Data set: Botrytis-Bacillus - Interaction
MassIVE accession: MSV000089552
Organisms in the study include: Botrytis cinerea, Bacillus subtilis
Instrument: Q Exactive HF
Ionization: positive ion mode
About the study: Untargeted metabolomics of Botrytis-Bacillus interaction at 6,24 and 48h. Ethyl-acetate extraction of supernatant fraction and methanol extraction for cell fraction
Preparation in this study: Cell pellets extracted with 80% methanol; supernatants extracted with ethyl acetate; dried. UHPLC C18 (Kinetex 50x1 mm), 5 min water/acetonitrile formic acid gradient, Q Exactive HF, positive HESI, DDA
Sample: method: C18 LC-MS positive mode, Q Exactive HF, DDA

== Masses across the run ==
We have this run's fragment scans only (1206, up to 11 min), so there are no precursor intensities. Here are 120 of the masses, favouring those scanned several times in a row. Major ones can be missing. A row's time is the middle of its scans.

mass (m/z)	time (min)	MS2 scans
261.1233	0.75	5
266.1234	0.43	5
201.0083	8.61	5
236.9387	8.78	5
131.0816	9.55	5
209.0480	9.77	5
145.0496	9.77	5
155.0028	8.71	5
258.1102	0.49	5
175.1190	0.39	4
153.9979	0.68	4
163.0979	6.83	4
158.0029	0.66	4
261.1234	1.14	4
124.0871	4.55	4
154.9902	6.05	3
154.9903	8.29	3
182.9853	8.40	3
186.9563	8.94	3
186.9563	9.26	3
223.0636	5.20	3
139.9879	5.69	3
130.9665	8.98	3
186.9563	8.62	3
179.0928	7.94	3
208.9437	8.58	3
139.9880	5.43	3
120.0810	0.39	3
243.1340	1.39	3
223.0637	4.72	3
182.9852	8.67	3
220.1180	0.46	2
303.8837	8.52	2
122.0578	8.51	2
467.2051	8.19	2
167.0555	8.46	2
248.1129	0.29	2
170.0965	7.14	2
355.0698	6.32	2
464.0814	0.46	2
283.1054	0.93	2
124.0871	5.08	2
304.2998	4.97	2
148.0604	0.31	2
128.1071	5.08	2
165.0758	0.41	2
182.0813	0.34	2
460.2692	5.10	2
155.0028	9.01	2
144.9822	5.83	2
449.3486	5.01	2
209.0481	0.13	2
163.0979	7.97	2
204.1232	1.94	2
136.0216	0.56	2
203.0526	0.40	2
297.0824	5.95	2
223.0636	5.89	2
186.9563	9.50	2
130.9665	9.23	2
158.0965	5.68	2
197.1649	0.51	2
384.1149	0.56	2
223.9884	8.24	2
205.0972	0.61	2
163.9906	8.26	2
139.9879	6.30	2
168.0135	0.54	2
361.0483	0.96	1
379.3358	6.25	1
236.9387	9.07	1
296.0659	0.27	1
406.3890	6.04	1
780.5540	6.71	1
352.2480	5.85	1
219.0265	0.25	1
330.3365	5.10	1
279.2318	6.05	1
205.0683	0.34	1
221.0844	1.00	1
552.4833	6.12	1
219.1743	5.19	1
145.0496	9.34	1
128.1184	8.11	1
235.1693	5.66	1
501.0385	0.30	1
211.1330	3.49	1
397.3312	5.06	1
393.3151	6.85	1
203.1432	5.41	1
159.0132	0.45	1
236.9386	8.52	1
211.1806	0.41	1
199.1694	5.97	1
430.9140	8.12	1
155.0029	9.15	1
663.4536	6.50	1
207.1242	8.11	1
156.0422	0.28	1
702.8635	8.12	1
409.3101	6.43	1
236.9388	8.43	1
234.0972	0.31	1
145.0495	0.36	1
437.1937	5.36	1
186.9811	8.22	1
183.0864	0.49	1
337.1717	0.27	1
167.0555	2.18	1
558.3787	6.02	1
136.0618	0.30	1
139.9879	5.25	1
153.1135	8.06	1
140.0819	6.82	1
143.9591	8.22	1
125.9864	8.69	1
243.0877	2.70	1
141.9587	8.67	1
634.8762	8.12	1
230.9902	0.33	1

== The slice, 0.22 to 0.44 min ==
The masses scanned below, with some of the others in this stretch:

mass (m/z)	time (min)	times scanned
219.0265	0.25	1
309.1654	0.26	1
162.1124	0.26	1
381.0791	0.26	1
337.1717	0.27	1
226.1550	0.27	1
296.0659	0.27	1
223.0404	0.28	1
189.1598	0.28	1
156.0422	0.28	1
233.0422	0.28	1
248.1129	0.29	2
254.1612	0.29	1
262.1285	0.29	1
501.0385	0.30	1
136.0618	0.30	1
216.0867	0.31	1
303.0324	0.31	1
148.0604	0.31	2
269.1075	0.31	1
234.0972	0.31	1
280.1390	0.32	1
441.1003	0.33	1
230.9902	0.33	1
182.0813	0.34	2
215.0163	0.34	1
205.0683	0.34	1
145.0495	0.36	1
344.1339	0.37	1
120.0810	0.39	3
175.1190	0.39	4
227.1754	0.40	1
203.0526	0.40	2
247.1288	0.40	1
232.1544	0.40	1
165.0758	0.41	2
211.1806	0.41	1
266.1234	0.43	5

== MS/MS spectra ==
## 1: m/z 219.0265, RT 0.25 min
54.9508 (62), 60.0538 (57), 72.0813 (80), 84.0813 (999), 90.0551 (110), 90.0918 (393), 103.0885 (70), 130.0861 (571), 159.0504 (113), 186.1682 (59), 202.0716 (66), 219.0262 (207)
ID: Fragments with one fitting formula: 90.0551 C3H8NO2+.

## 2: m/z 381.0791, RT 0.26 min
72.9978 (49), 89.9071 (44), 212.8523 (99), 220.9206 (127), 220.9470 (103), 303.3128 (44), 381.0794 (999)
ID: Likely inorganic or metal-containing ion. Confidence 0.65.

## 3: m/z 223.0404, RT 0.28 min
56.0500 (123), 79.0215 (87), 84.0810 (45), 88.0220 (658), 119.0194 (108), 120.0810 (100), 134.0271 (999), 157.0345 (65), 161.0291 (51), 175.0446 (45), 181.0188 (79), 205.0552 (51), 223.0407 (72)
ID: Fragments with one fitting formula: 56.0500 C3H6N+.

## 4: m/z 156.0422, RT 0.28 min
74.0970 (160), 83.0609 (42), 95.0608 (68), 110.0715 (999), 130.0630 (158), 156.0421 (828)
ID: The ion is C8H7NNaO+. This ion alone may not settle the call. Some main peaks are unassigned, so the spectrum may be mixed.

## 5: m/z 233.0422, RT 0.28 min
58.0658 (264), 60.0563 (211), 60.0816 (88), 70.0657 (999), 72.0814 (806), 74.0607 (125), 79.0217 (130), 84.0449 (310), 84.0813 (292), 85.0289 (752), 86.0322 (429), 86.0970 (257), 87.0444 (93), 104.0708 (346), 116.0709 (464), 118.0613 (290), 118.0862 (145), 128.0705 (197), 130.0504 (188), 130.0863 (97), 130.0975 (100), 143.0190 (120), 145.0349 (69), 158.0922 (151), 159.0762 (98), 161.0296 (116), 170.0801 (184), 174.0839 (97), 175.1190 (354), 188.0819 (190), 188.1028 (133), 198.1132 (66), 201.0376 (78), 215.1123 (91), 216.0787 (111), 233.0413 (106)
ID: Fragments with one fitting formula: 130.0504 C5H8NO3+, 128.0705 C6H10NO2+, 116.0709 C5H10NO2+, 104.0708 C4H10NO2+, 87.0444 C4H7O2+, 85.0289 C4H5O2+, 84.0813 C5H10N+, 84.0449 C4H6NO+.

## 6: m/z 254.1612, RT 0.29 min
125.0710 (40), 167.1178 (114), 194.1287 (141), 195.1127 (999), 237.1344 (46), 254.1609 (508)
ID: [M+H]+ of C11H19N5O2; a weak lead is Verpacamide A, NC(N)=NCCCC1NC(=O)C2CCCN2C1=O or something close to it. Confidence 0.60.
Annotated peaks: 125.0710 C6H9N2O+; 167.1178 C9H15N2O+ (loss of C2H5N3O); 194.1287 C10H16N3O+ (loss of CH4N2O); 195.1127 C10H15N2O2+ (loss of CH5N3); 237.1344 C11H17N4O2+ (loss of NH3); 254.1609 precursor

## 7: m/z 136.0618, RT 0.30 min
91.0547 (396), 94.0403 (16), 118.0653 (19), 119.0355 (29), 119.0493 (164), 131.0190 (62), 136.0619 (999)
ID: The ion is C5H6N5+.

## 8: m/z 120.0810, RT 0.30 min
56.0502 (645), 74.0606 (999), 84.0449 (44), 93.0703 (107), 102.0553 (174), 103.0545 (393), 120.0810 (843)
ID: The ion is C8H10N+.

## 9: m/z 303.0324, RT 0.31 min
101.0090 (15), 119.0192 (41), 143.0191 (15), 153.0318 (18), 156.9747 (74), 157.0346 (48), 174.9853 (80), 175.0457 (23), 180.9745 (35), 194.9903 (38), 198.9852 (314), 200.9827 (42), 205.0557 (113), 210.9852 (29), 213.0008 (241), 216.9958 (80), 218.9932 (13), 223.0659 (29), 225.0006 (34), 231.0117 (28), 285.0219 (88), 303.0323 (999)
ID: Mass differences fit H2O to 285.0219, H3PO4 to 205.0557, C6H10O4 to 156.9747.

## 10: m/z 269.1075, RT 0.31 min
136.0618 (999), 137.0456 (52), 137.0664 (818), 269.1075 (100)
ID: Mass differences fit C5H8O4 to 137.0664. Fragments with one fitting formula: 137.0456 C5H5N4O+.

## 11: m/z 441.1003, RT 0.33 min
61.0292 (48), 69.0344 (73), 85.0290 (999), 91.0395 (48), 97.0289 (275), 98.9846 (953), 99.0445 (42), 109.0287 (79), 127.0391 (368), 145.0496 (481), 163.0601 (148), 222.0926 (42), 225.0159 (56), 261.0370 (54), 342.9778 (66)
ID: Ion C12H26O15P+, likely [M+H]+ of C12H25O15P; structure open. Confidence 0.86.
Annotated peaks: 61.0292 C2H5O2+; 69.0344 C4H5O+; 85.0290 C4H5O2+; 91.0395 C3H7O3+; 97.0289 C5H5O2+; 98.9846 H4O4P+; 99.0445 C5H7O2+; 109.0287 C6H5O2+; 127.0391 C6H7O3+; 145.0496 C6H9O4+; 163.0601 C6H11O5+; 225.0159 C6H10O7P+; 261.0370 C6H14O9P+

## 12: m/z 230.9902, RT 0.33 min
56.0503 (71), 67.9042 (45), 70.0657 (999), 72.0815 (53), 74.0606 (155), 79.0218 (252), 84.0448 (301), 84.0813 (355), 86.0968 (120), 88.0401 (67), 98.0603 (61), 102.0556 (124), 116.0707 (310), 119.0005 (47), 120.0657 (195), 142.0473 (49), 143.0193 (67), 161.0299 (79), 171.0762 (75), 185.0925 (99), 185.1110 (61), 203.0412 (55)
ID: Not annotated.

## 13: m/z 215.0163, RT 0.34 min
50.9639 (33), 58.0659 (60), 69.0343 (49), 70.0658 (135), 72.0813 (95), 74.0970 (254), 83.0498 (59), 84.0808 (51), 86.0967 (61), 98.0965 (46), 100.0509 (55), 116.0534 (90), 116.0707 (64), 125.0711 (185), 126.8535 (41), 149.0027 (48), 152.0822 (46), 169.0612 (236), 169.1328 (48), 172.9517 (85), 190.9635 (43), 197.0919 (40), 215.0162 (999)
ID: Likely inorganic or metal-containing ion. This scan alone may not settle the call. Confidence 0.78.

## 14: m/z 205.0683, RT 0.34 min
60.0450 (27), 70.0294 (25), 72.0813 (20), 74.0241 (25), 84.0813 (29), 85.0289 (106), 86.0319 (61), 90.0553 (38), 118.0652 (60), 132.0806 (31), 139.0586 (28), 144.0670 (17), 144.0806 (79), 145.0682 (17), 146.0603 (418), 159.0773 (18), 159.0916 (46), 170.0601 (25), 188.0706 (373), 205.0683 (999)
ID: The ion is C6H14NaO6+. This ion alone may not settle the call.

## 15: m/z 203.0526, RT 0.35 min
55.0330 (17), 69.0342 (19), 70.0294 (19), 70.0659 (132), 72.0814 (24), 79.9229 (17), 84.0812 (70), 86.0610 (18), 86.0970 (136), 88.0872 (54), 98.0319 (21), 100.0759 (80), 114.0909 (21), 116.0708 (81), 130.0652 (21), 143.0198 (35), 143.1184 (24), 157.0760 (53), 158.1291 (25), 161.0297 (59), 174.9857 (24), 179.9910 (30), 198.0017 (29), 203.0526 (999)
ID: Fragments with one fitting formula: 157.0760 C10H9N2+, 130.0652 C9H8N+.

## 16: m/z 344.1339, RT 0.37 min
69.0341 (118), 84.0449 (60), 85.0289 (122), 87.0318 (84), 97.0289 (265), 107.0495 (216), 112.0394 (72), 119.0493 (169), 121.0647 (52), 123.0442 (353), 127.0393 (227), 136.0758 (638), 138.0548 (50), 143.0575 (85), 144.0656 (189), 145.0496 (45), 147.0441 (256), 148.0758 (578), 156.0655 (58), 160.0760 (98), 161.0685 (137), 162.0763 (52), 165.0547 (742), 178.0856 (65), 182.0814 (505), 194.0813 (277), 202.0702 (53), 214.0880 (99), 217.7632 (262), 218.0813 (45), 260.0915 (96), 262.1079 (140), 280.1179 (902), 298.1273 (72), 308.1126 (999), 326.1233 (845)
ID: Ion C15H22NO8+, likely [M+H]+ of C15H21NO8; structure open. Confidence 0.97.
Annotated peaks: 69.0341 C4H5O+; 84.0449 C4H6NO+; 85.0289 C4H5O2+; 97.0289 C5H5O2+; 107.0495 C7H7O+; 112.0394 C5H6NO2+; 119.0493 C8H7O+; 121.0647 C8H9O+; 123.0442 C7H7O2+; 127.0393 C6H7O3+; 136.0758 C8H10NO+; 138.0548 C7H8NO2+; 144.0656 C6H10NO3+; 145.0496 C6H9O4+; 147.0441 C9H7O2+; 148.0758 C9H10NO+; 156.0655 C7H10NO3+; 160.0760 C10H10NO+; 162.0763 C6H12NO4+; 165.0547 C9H9O3+; 178.0856 C10H12NO2+; 182.0814 C9H12NO3+; 194.0813 C10H12NO3+; 218.0813 C12H12NO3+; 260.0915 C14H14NO4+; 262.1079 C14H16NO4+; 280.1179 C14H18NO5+ (loss of CH2O2 + H2O); 308.1126 C15H18NO6+ (loss of 2 H2O); 326.1233 C15H20NO7+ (loss of H2O)
Ranked candidates for C15H21NO8 [M+H]+: N-(1-deoxy-fructopyranos-1-yl)-tyrosine betaine, O=C(O)C(Cc1ccc(O)cc1)NCC1(O)OCC(O)C(O)C1O (0.18); N-Fructosyl tyrosine, O=C(O)C(Cc1ccc(O)cc1)NCC1(O)OC(CO)C(O)C1O (0.17); O=C(O)C(Cc1ccc(O)cc1)NCC(=O)C(O)C(O)C(O)CO (0.03); not listed (0.62)

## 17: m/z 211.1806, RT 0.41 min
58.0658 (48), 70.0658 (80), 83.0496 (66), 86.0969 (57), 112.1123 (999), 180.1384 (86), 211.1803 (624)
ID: Ion C12H23N2O+, likely [M+H]+ of C12H22N2O; structure open. Confidence 0.84.
Annotated peaks: 58.0658 C3H8N+; 70.0658 C4H8N+; 83.0496 C5H7O+; 86.0969 C5H12N+; 112.1123 C7H14N+ (loss of C5H9NO); 180.1384 C11H18NO+ (loss of CH5N); 211.1803 precursor

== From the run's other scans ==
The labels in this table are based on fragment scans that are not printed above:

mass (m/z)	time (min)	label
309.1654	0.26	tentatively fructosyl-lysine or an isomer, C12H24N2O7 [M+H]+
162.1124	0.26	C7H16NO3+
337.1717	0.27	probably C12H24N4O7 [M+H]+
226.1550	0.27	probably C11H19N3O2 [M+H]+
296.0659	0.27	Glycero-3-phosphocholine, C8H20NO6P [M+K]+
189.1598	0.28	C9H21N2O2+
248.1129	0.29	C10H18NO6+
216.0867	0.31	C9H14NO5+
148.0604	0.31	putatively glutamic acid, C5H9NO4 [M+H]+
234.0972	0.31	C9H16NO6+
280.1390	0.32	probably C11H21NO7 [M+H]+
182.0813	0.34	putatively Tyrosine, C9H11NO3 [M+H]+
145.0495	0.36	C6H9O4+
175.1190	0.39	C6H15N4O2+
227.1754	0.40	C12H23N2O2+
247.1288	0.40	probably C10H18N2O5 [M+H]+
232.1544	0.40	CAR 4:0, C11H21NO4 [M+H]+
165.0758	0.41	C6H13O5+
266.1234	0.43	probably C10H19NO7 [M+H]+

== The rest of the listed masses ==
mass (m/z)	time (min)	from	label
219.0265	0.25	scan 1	unlabelled
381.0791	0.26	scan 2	probably an inorganic or metal-containing ion
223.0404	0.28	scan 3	unlabelled
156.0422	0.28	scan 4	probably C8H7NNaO+ (the spectrum may be mixed)
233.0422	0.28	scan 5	unlabelled
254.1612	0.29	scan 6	tentatively Verpacamide A or an isomer, C11H19N5O2 [M+H]+
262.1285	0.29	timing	probably [M+H-H2O]+ of the molecule that gives 280.1390 (C11H21NO7)
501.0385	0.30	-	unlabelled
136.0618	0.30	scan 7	probably C5H6N5+
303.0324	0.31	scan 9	unlabelled
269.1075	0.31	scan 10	unlabelled
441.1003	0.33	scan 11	probably C12H25O15P [M+H]+
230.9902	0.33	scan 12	unlabelled
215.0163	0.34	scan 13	probably an inorganic or metal-containing ion
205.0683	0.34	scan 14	probably C6H14NaO6+
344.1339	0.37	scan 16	probably C15H21NO8 [M+H]+
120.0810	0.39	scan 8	probably C8H10N+
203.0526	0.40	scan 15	unlabelled
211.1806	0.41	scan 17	probably C12H22N2O [M+H]+

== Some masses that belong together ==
- At 0.32 min, 2 masses probably come from one molecule, C11H21NO7: 280.1390 [M+H]+ and 262.1285 [M+H-H2O]+.